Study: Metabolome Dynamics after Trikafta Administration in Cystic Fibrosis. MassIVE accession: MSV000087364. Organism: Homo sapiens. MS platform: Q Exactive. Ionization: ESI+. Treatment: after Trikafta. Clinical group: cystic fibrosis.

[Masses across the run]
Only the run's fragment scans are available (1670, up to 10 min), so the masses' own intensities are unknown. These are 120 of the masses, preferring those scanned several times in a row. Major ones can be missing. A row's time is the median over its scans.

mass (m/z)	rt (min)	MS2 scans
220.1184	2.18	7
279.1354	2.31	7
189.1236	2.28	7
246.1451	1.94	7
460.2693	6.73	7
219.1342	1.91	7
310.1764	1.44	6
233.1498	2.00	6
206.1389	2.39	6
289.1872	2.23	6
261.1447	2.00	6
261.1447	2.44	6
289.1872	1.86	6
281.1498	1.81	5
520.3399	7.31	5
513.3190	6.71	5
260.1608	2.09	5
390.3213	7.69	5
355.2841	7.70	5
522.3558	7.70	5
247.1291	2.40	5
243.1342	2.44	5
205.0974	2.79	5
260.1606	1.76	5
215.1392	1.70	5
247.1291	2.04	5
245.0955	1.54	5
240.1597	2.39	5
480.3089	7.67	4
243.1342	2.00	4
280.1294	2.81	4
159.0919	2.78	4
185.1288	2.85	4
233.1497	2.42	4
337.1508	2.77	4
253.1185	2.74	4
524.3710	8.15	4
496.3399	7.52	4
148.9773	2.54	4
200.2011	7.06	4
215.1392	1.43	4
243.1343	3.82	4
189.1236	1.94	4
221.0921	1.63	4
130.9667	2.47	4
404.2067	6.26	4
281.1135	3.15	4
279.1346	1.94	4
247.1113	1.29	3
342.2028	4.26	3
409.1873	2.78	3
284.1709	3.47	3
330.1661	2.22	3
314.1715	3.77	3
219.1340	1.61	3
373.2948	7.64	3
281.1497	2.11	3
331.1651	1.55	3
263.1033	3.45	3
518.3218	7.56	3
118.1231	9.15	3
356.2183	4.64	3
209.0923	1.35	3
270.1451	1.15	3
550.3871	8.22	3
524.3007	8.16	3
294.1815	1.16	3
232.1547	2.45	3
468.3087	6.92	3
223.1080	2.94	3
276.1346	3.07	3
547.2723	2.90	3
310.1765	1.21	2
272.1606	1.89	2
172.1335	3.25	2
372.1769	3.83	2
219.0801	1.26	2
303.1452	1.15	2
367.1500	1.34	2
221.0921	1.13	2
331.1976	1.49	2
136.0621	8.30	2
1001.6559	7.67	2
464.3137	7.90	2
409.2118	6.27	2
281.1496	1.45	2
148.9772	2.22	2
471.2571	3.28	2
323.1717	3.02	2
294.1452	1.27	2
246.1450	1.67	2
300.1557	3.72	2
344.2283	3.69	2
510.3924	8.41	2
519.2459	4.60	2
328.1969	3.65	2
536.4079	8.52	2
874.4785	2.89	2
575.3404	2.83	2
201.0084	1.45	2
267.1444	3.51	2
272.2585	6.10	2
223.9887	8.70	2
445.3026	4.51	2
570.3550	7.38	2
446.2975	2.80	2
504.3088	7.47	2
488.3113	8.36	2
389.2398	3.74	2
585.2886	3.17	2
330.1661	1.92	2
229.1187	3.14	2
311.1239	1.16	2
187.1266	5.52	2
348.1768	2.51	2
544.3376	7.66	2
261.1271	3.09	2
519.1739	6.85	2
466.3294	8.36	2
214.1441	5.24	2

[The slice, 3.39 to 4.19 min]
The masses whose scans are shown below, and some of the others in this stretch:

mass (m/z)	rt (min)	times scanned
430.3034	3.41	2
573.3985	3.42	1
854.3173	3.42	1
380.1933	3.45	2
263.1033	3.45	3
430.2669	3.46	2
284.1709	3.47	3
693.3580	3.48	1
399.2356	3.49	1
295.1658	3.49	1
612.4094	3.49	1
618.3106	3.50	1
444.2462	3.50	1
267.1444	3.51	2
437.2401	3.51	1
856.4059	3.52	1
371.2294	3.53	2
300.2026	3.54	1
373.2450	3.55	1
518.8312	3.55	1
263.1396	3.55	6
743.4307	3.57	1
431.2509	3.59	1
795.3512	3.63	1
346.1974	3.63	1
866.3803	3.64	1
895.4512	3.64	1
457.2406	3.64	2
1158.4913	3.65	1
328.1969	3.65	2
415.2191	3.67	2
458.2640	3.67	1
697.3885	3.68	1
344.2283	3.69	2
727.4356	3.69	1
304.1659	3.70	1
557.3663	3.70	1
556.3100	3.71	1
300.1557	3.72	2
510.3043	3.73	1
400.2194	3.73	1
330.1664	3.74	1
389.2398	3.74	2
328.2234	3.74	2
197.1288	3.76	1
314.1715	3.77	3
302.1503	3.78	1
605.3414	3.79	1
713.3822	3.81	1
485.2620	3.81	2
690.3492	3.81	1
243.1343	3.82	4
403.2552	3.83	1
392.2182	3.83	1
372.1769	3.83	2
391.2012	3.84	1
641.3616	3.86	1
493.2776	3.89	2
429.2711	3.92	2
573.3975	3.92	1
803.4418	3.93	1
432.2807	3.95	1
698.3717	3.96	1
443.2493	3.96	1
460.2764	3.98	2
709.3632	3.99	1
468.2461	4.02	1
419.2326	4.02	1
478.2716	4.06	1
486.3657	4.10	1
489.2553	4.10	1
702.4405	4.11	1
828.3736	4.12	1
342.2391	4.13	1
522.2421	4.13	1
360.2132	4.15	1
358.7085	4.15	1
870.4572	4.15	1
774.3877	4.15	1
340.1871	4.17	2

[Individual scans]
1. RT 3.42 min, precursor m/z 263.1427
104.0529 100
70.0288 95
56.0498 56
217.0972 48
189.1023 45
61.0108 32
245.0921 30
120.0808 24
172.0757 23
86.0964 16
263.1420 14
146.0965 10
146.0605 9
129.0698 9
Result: Ion C11H23N2O3S+, likely [M+H]+ of C11H22N2O3S; structure open. Likely class: Carboxylic acids and derivatives.
Candidates for C11H22N2O3S [M+H]+, with the chance of each:
- methionylisoleucine, CCC(C)C(NC(=O)C(N)CCSC)C(=O)O 0.20
- Met-Leu, CSCCC(N)C(=O)NC(CC(C)C)C(=O)O 0.18
- not listed 0.62
Annotated peaks:
- 56.0498 C3H6N+
- 61.0108 C2H5S+
- 70.0288 C3H4NO+ (loss of C8H19NO2S)
- 86.0964 C5H12N+ (loss of C6H11NO3S)
- 104.0529 C4H10NS+ (loss of C7H13NO3)
- 120.0808 C8H10N+
- 129.0698 C10H9+
- 146.0965 C10H12N+
- 263.1420 precursor

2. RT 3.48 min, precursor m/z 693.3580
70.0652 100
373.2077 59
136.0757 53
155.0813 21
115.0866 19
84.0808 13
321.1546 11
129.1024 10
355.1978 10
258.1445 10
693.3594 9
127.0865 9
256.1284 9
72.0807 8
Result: Ion C31H49N8O10+, likely [M+H]+ of C31H48N8O10; structure open. Likely class: Carboxylic acids and derivatives.
Annotated peaks:
- 70.0652 C4H8N+
- 72.0807 C4H10N+
- 84.0808 C5H10N+
- 115.0866 C5H11N2O+
- 127.0865 C6H11N2O+
- 129.1024 C6H13N2O+
- 136.0757 C8H10NO+
- 155.0813 C7H11N2O2+
- 256.1284 C11H18N3O4+
- 258.1445 C11H20N3O4+
- 693.3594 precursor

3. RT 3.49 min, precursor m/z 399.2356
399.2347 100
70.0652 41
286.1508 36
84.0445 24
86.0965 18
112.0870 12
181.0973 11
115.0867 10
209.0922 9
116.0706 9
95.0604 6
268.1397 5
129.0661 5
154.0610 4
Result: Likely magnesium adduct ion: MgC18H35N2O6+.

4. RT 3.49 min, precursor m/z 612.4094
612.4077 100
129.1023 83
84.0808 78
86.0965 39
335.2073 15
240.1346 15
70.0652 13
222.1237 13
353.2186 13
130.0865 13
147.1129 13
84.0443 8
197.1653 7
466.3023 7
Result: Ion C29H54N7O7+, likely [M+H]+ of C29H53N7O7; structure open.
Annotated peaks:
- 70.0652 C4H8N+
- 84.0443 C4H6NO+
- 84.0808 C5H10N+
- 86.0965 C5H12N+
- 129.1023 C6H13N2O+
- 130.0865 C6H12NO2+
- 147.1129 C6H15N2O2+
- 197.1653 C11H21N2O+
- 222.1237 C11H16N3O2+
- 240.1346 C11H18N3O3+
- 353.2186 C17H29N4O4+
- 466.3023 C23H40N5O5+ (loss of C6H14N2O2)
- 612.4077 precursor

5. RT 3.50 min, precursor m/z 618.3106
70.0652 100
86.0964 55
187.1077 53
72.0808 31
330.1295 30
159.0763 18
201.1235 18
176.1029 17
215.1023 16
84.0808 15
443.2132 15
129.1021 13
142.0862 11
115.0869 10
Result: Ion C25H44N7O11+, likely [M+H]+ of C25H43N7O11; structure open.
Candidates for C25H43N7O11 [M+H]+, with the chance of each:
- CCC(C)C(NC(=O)C(CC(=O)O)NC(=O)C(NC(=O)C(N)CC(=O)O)C(C)C)C(=O)NC(CCCNC(N)=O)C(=O)O (in silico) 0.11
- not listed 0.89
Annotated peaks:
- 70.0652 C4H8N+
- 72.0808 C4H10N+
- 84.0808 C5H10N+
- 86.0964 C5H12N+
- 115.0869 C5H11N2O+
- 129.1021 C6H13N2O+
- 142.0862 C7H12NO2+
- 159.0763 C6H11N2O3+
- 176.1029 C6H14N3O3+
- 187.1077 C8H15N2O3+
- 201.1235 C9H17N2O3+
- 215.1023 C9H15N2O4+
- 330.1295 C13H20N3O7+
- 443.2132 C19H31N4O8+ (loss of C6H13N3O3)

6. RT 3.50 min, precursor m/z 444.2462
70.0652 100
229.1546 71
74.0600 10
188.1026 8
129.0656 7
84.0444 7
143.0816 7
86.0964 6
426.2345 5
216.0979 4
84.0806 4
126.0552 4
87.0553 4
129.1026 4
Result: Ion C19H34N5O7+, likely [M+H]+ of C19H33N5O7; structure open.
Annotated peaks:
- 70.0652 C4H8N+
- 74.0600 C3H8NO+
- 84.0444 C4H6NO+
- 84.0806 C5H10N+
- 86.0964 C5H12N+
- 129.0656 C5H9N2O2+
- 143.0816 C6H11N2O2+
- 188.1026 C7H14N3O3+
- 216.0979 C8H14N3O4+
- 229.1546 C11H21N2O3+
- 426.2345 C19H32N5O6+ (loss of H2O)

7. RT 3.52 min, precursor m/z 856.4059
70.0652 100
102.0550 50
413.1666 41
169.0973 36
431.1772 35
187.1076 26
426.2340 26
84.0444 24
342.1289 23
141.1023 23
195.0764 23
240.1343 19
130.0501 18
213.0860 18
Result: Ion formula probably C36H58N9O15+.
Candidates for C36H57N9O15 [M+H]+, with the chance of each:
- CC(=O)NC(CO)C(=O)NC(CCC(=O)O)C(=O)NC(C(=O)NC(C)C(=O)N1CCCC1C(=O)NC(C)C(=O)NC(C)C(=O)N1CCCC1C(=O)NC(C)C(=O)O)C(C)O (in silico) 0.12
- not listed 0.88
Annotated peaks:
- 70.0652 C4H8N+
- 84.0444 C4H6NO+
- 102.0550 C4H8NO2+
- 130.0501 C5H8NO3+
- 141.1023 C7H13N2O+
- 169.0973 C8H13N2O2+
- 187.1076 C8H15N2O3+
- 195.0764 C9H11N2O3+
- 213.0860 C7H11N5O3+•
- 240.1343 C11H18N3O3+

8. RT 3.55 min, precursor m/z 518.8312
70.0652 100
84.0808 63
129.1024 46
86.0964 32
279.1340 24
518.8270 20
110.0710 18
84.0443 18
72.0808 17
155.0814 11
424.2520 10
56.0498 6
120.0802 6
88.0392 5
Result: By mass alone: 155.0814 C7H11N2O2+, 129.1024 C6H13N2O+, 120.0802 C8H10N+, 110.0710 C5H8N3+, 88.0392 C3H6NO2+, 86.0964 C5H12N+, 84.0808 C5H10N+, 84.0443 C4H6NO+, 72.0808 C4H10N+, 70.0652 C4H8N+, 56.0498 C3H6N+.

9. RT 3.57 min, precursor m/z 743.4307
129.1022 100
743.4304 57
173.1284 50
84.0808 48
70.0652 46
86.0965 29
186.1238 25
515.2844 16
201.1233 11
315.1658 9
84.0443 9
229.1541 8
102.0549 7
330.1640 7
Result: By mass alone: 173.1284 C8H17N2O2+, 129.1022 C6H13N2O+, 102.0549 C4H8NO2+, 86.0965 C5H12N+, 84.0808 C5H10N+, 84.0443 C4H6NO+, 70.0652 C4H8N+.

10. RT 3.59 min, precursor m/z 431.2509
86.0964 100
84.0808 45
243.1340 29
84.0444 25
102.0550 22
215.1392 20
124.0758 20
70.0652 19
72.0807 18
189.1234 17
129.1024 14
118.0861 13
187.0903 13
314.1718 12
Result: Ion formula probably C19H35N4O7+.
Annotated peaks:
- 70.0652 C4H8N+
- 72.0807 C4H10N+
- 84.0444 C4H6NO+
- 84.0808 C5H10N+
- 86.0964 C5H12N+
- 102.0550 C4H8NO2+
- 118.0861 C5H12NO2+
- 124.0758 C7H10NO+
- 129.1024 C6H13N2O+
- 189.1234 C8H17N2O3+
- 215.1392 C10H19N2O3+
- 243.1340 C11H19N2O4+ (loss of C8H16N2O3)
- 314.1718 C14H24N3O5+ (loss of C5H11NO2)

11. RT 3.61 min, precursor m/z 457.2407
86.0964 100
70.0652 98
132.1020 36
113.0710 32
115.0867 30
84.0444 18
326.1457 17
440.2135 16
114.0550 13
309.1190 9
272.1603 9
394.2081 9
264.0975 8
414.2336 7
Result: Ion formula probably C19H33N6O7+.
Annotated peaks:
- 70.0652 C4H8N+
- 84.0444 C4H6NO+
- 86.0964 C5H12N+
- 113.0710 C5H9N2O+
- 114.0550 C5H8NO2+
- 115.0867 C5H11N2O+
- 132.1020 C6H14NO2+
- 264.0975 C12H14N3O4+ (loss of C7H19N3O3)
- 272.1603 C12H22N3O4+ (loss of C7H11N3O3)
- 309.1190 C13H17N4O5+ (loss of C6H16N2O2)
- 326.1457 C13H20N5O5+ (loss of C6H13NO2)
- 394.2081 C18H28N5O5+ (loss of CH5NO2)
- 414.2336 C18H32N5O6+ (loss of HNCO)
- 440.2135 C19H30N5O7+ (loss of NH3)

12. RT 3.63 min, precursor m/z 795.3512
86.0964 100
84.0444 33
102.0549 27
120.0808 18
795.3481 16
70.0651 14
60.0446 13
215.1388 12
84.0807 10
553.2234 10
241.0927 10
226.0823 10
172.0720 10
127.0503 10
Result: By mass alone: 172.0720 C6H10N3O3+, 127.0503 C5H7N2O2+, 120.0808 C8H10N+, 102.0549 C4H8NO2+, 86.0964 C5H12N+, 84.0807 C5H10N+, 84.0444 C4H6NO+, 70.0651 C4H8N+, 60.0446 C2H6NO+.

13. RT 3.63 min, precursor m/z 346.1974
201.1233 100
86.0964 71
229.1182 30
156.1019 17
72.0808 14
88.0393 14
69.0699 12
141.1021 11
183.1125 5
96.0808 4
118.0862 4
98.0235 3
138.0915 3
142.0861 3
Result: [M+H]+ of C15H27N3O6; a weak lead is Asp-Leu-Val, CC(C)CC(NC(=O)C(N)CC(=O)O)C(=O)NC(C(=O)O)C(C)C or something close to it.
Candidates for C15H27N3O6 [M+H]+, with the chance of each:
- Asp-Leu-Val, CC(C)CC(NC(=O)C(N)CC(=O)O)C(=O)NC(C(=O)O)C(C)C 0.08
- Asp-Ile-Val, CCC(C)C(NC(=O)C(N)CC(=O)O)C(=O)NC(C(=O)O)C(C)C 0.07
- not listed 0.85
Annotated peaks:
- 69.0699 C5H9+
- 72.0808 C4H10N+
- 86.0964 C5H12N+
- 88.0393 C3H6NO2+
- 96.0808 C6H10N+
- 118.0862 C5H12NO2+
- 141.1021 C7H13N2O+
- 156.1019 C8H14NO2+ (loss of C7H14N2O4)
- 183.1125 C9H15N2O2+ (loss of C6H13NO4)
- 201.1233 C9H17N2O3+ (loss of C6H11NO3)
- 229.1182 C10H17N2O4+ (loss of C5H11NO2)

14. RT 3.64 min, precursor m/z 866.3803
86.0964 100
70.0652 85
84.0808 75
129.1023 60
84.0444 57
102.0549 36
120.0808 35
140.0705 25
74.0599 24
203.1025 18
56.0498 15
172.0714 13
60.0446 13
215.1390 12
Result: By mass alone: 172.0714 C6H10N3O3+, 140.0705 C7H10NO2+, 129.1023 C6H13N2O+, 120.0808 C8H10N+, 102.0549 C4H8NO2+, 86.0964 C5H12N+, 84.0808 C5H10N+, 84.0444 C4H6NO+, 74.0599 C3H8NO+, 70.0652 C4H8N+, 60.0446 C2H6NO+, 56.0498 C3H6N+.

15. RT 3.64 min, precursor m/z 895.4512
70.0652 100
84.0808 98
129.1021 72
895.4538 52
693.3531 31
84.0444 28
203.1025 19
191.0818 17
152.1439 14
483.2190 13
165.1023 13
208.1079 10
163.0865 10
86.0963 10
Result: Ion C39H63N10O14+, likely [M+H]+ of C39H62N10O14; structure open.
Annotated peaks:
- 70.0652 C4H8N+
- 84.0444 C4H6NO+
- 84.0808 C5H10N+
- 86.0963 C5H12N+
- 129.1021 C6H13N2O+
- 152.1439 C10H18N+
- 163.0865 C9H11N2O+
- 165.1023 C9H13N2O+
- 191.0818 C10H11N2O2+
- 203.1025 C8H15N2O4+
- 208.1079 C10H14N3O2+
- 895.4538 precursor

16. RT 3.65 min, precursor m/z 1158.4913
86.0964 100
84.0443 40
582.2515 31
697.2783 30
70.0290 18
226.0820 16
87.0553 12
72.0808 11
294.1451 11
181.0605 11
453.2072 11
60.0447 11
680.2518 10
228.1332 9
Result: By mass alone: 87.0553 C3H7N2O+, 86.0964 C5H12N+, 84.0443 C4H6NO+, 72.0808 C4H10N+, 70.0290 C3H4NO+, 60.0447 C2H6NO+.

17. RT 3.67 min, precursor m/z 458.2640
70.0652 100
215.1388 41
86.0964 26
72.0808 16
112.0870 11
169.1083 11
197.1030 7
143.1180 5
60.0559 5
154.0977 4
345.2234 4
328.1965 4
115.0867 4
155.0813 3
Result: By mass alone: 169.1083 C7H13N4O+, 143.1180 C7H15N2O+, 112.0870 C5H10N3+, 86.0964 C5H12N+, 72.0808 C4H10N+, 70.0652 C4H8N+.

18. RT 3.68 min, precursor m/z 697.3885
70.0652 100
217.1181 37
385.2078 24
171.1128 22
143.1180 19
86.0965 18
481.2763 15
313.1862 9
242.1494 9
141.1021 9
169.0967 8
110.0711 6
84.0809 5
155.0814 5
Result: By mass alone: 171.1128 C8H15N2O2+, 143.1180 C7H15N2O+, 141.1021 C7H13N2O+, 110.0711 C5H8N3+, 86.0965 C5H12N+, 84.0809 C5H10N+, 70.0652 C4H8N+.

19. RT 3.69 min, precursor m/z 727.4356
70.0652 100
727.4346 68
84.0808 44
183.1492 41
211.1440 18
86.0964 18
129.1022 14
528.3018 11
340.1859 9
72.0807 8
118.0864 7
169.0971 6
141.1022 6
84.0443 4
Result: By mass alone: 169.0971 C8H13N2O2+, 141.1022 C7H13N2O+, 129.1022 C6H13N2O+, 118.0864 C5H12NO2+, 86.0964 C5H12N+, 84.0808 C5H10N+, 72.0807 C4H10N+, 70.0652 C4H8N+. Tentative formulas, best first: C33H59N8O10+, score 0.10.

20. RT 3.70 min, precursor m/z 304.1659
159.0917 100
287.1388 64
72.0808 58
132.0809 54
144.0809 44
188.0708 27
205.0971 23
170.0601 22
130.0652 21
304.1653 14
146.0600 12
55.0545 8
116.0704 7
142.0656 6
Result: Likely tryptophylvaline, CC(C)C(NC(=O)C(N)Cc1c[nH]c2ccccc12)C(=O)O or a close isomer (C16H21N3O3, [M+H]+). Likely class: Carboxylic acids and derivatives.
Annotated peaks:
- 55.0545 C4H7+
- 72.0808 C4H10N+
- 116.0704 C5H10NO2+ (loss of C11H12N2O)
- 130.0652 C9H8N+ (loss of C7H14N2O3)
- 132.0809 C9H10N+ (loss of C7H12N2O3)
- 142.0656 C10H8N+ (loss of C6H14N2O3)
- 144.0809 C10H10N+ (loss of C6H12N2O3)
- 146.0600 C9H8NO+ (loss of C7H14N2O2)
- 159.0917 C10H11N2+ (loss of C6H11NO3)
- 170.0601 C11H8NO+ (loss of C5H14N2O2)
- 188.0708 C11H10NO2+ (loss of C5H12N2O)
- 205.0971 C11H13N2O2+ (loss of C5H9NO)
- 287.1388 C16H19N2O3+ (loss of NH3)
- 304.1653 precursor

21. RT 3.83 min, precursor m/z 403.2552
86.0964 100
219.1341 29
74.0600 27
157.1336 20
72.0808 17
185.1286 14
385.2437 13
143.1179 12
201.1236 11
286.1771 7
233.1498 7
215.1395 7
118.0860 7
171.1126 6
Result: Ion C18H35N4O6+, likely [M+H]+ of C18H34N4O6; structure open. Likely class: Polypeptides. This scan alone may not settle the call.
Annotated peaks:
- 72.0808 C4H10N+
- 74.0600 C3H8NO+
- 86.0964 C5H12N+
- 118.0860 C5H12NO2+
- 143.1179 C7H15N2O+
- 157.1336 C8H17N2O+
- 171.1126 C8H15N2O2+
- 185.1286 C9H17N2O2+
- 201.1236 C9H17N2O3+
- 215.1395 C10H19N2O3+ (loss of C8H16N2O3)
- 219.1341 C9H19N2O4+ (loss of C9H16N2O2)
- 233.1498 C10H21N2O4+ (loss of C8H14N2O2)
- 286.1771 C13H24N3O4+ (loss of C5H11NO2)
- 385.2437 C18H33N4O5+ (loss of H2O)

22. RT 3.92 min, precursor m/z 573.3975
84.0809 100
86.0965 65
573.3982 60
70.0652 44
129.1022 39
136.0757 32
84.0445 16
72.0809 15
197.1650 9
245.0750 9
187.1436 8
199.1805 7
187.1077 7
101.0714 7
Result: Tentative formulas, best first: C27H53N6O7+, score 0.55. If right, neutral C27H52N6O7, [M+H]+. Assuming C27H53N6O7+: peaks explained: 199.1805 C11H23N2O+, 197.1650 C11H21N2O+, 187.1436 C9H19N2O2+, 187.1077 C8H15N2O3+, 136.0757 C8H10NO+, 129.1022 C6H13N2O+, 101.0714 C4H9N2O+, 86.0965 C5H12N+, 84.0809 C5H10N+, 84.0445 C4H6NO+, 72.0809 C4H10N+, 70.0652 C4H8N+.

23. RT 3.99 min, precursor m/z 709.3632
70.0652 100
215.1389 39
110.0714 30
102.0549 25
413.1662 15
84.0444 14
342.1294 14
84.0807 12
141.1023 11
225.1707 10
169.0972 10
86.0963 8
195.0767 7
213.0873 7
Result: By mass alone: 169.0972 C8H13N2O2+, 141.1023 C7H13N2O+, 110.0714 C5H8N3+, 102.0549 C4H8NO2+, 86.0963 C5H12N+, 84.0807 C5H10N+, 84.0444 C4H6NO+, 70.0652 C4H8N+.

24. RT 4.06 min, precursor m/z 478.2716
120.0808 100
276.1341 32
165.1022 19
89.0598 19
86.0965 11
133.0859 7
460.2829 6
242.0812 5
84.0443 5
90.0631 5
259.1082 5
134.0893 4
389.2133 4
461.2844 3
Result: By mass alone: 165.1022 C9H13N2O+, 133.0859 C6H13O3+, 120.0808 C8H10N+, 89.0598 C4H9O2+, 86.0965 C5H12N+, 84.0443 C4H6NO+.

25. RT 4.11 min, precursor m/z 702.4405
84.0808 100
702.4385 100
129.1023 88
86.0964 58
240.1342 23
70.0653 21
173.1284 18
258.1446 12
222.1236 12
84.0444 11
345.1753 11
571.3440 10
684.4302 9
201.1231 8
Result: Ion formula probably C32H60N7O10+.
Candidates for C32H59N7O10 [M+H]+, with the chance of each:
- CC(C)CC(NC(=O)C(CCCCN)NC(=O)C(CC(C)C)NC(=O)C(NC(=O)C(CC(C)C)NC(=O)C(N)CC(=O)O)C(C)O)C(=O)O 0.10
- CCC(C)C(NC(=O)C(NC(=O)C(NC(=O)C(N)CCCCN)C(C)O)C(C)C)C(=O)NC(C(=O)NC(CCC(=O)O)C(=O)O)C(C)CC 0.03
- not listed 0.87
Annotated peaks:
- 70.0653 C4H8N+
- 84.0444 C4H6NO+
- 84.0808 C5H10N+
- 86.0964 C5H12N+
- 129.1023 C6H13N2O+
- 173.1284 C8H17N2O2+
- 201.1231 C9H17N2O3+
- 222.1236 C11H16N3O2+
- 240.1342 C11H18N3O3+
- 258.1446 C11H20N3O4+
- 345.1753 C13H29O10+
- 571.3440 C26H47N6O8+ (loss of C6H13NO2)
- 684.4302 C32H58N7O9+ (loss of H2O)
- 702.4385 precursor

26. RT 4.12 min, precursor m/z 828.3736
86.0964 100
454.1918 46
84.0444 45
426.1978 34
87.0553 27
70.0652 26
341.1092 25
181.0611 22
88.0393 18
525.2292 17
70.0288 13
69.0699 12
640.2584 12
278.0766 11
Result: By mass alone: 88.0393 C3H6NO2+, 87.0553 C3H7N2O+, 86.0964 C5H12N+, 84.0444 C4H6NO+, 70.0652 C4H8N+, 70.0288 C3H4NO+, 69.0699 C5H9+.

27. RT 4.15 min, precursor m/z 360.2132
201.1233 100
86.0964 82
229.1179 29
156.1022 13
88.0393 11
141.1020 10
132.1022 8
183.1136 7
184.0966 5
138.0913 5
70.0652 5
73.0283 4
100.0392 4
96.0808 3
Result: Ion C16H30N3O6+, likely [M+H]+ of C16H29N3O6; structure open. Likely class: Polypeptides.
Candidates for C16H29N3O6 [M+H]+, with the chance of each:
- Asp-Ile-Ile, CCC(C)C(NC(=O)C(NC(=O)C(N)CC(=O)O)C(C)CC)C(=O)O 0.11
- Asp-Leu-Ile, CCC(C)C(NC(=O)C(CC(C)C)NC(=O)C(N)CC(=O)O)C(=O)O 0.08
- Asp-Leu-Leu, CC(C)CC(NC(=O)C(CC(C)C)NC(=O)C(N)CC(=O)O)C(=O)O 0.07
- Asp-Ile-Leu, CCC(C)C(NC(=O)C(N)CC(=O)O)C(=O)NC(CC(C)C)C(=O)O 0.07
- not listed 0.67
Annotated peaks:
- 70.0652 C4H8N+
- 73.0283 C3H5O2+
- 86.0964 C5H12N+
- 88.0393 C3H6NO2+
- 132.1022 C6H14NO2+
- 138.0913 C8H12NO+
- 141.1020 C7H13N2O+
- 156.1022 C8H14NO2+
- 183.1136 C9H15N2O2+ (loss of C7H15NO4)
- 184.0966 C9H14NO3+ (loss of C7H16N2O3)
- 201.1233 C9H17N2O3+ (loss of C7H13NO3)
- 229.1179 C10H17N2O4+ (loss of C6H13NO2)

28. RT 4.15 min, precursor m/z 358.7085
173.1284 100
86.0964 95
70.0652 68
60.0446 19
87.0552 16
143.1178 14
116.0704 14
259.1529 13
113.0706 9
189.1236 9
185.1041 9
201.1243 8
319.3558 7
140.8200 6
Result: By mass alone: 143.1178 C7H15N2O+, 116.0704 C5H10NO2+, 113.0706 C5H9N2O+, 87.0552 C3H7N2O+, 86.0964 C5H12N+, 70.0652 C4H8N+, 60.0446 C2H6NO+.

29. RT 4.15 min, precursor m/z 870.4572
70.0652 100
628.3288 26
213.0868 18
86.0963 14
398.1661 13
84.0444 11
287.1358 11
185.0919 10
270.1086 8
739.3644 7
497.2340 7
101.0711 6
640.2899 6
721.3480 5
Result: Ion C38H64N9O14+, likely [M+H]+ of C38H63N9O14; structure open. Likely class: Polypeptides.
Annotated peaks:
- 70.0652 C4H8N+
- 84.0444 C4H6NO+
- 86.0963 C5H12N+
- 101.0711 C4H9N2O+
- 185.0919 C8H13N2O3+
- 213.0868 C9H13N2O4+
- 270.1086 C11H16N3O5+
- 640.2899 C22H42N9O13+

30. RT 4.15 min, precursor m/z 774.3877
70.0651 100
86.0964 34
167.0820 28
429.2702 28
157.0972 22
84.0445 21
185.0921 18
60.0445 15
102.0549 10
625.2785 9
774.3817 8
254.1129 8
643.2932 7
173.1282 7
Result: By mass alone: 173.1282 C8H17N2O2+, 167.0820 C8H11N2O2+, 157.0972 C7H13N2O2+, 102.0549 C4H8NO2+, 86.0964 C5H12N+, 84.0445 C4H6NO+, 70.0651 C4H8N+, 60.0445 C2H6NO+.

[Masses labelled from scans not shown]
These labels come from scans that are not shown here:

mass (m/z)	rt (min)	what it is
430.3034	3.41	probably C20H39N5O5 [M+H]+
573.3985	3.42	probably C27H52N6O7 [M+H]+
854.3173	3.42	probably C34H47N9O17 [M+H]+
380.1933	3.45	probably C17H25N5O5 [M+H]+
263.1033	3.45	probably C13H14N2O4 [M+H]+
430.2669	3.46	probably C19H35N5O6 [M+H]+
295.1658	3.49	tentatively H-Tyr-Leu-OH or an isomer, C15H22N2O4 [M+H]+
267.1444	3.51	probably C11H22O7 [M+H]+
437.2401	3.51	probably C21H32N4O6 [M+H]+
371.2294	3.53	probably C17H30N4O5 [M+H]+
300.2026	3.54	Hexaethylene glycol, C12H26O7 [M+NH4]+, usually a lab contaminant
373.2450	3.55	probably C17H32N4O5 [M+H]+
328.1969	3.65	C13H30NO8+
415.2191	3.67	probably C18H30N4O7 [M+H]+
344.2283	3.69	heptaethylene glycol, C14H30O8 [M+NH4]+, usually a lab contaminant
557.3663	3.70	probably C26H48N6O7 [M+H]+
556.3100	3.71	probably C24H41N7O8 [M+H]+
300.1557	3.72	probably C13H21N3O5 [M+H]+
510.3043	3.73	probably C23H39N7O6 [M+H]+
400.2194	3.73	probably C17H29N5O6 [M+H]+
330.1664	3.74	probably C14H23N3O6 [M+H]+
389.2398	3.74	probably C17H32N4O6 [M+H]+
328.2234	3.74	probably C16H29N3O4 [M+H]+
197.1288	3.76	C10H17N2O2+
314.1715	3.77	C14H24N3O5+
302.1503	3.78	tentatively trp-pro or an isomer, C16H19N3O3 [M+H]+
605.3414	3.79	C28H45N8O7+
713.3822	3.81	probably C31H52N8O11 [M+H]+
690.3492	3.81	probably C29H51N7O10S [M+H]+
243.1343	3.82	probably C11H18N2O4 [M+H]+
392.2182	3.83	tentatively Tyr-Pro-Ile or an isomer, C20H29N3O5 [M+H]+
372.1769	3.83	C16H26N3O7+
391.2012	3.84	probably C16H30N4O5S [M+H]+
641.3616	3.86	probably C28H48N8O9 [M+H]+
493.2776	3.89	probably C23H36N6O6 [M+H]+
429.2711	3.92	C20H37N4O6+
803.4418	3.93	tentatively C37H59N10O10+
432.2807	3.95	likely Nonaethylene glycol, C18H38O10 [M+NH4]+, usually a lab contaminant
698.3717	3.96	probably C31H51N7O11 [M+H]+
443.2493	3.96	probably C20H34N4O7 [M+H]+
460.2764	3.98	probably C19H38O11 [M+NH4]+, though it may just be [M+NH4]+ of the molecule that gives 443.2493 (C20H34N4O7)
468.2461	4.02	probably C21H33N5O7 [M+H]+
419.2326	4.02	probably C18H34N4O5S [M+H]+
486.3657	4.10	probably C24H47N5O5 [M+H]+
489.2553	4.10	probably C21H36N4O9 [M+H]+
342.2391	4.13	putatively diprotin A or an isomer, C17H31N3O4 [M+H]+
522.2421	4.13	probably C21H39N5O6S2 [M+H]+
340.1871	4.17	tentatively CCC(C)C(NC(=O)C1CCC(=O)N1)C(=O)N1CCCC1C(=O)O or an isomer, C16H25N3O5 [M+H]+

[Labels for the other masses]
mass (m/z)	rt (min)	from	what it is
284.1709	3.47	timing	probably [M+NH4]+ of the molecule that gives 267.1444 (C11H22O7)
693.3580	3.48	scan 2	probably C31H48N8O10 [M+H]+
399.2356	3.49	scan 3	probably a magnesium adduct ion
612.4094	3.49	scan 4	probably C29H53N7O7 [M+H]+
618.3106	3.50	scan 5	probably C25H43N7O11 [M+H]+
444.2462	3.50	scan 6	probably C19H33N5O7 [M+H]+
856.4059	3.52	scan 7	tentatively C36H58N9O15+
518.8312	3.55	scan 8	unknown
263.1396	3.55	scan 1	probably C11H22N2O3S [M+H]+
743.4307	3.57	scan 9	unknown
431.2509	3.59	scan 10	tentatively C19H35N4O7+
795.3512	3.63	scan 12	unknown
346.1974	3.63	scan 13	tentatively Asp-Leu-Val or an isomer, C15H27N3O6 [M+H]+
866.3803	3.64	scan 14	unknown
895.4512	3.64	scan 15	probably C39H62N10O14 [M+H]+
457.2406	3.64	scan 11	tentatively C19H33N6O7+
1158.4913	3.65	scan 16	unknown
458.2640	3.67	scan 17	unknown
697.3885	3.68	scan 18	unknown
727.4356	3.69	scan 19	unknown
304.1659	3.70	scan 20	likely tryptophylvaline or an isomer, C16H21N3O3 [M+H]+
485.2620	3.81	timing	probably [2M+H]+ of the molecule that gives 243.1343 (C11H18N2O4)
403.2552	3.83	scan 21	probably C18H34N4O6 [M+H]+
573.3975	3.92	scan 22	unknown
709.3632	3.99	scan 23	unknown
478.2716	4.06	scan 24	unknown
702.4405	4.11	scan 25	tentatively C32H60N7O10+
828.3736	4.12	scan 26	unknown
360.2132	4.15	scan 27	probably C16H29N3O6 [M+H]+
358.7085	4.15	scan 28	unknown
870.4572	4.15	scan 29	probably C38H63N9O14 [M+H]+
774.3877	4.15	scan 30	unknown

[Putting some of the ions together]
- At 3.51 min, 2 masses probably come from one molecule, C11H22O7: 267.1444 [M+H]+ and 284.1709 [M+NH4]+.
- At 3.82 min, 2 masses probably come from one molecule, C11H18N2O4: 243.1343 [M+H]+ and 485.2620 [2M+H]+.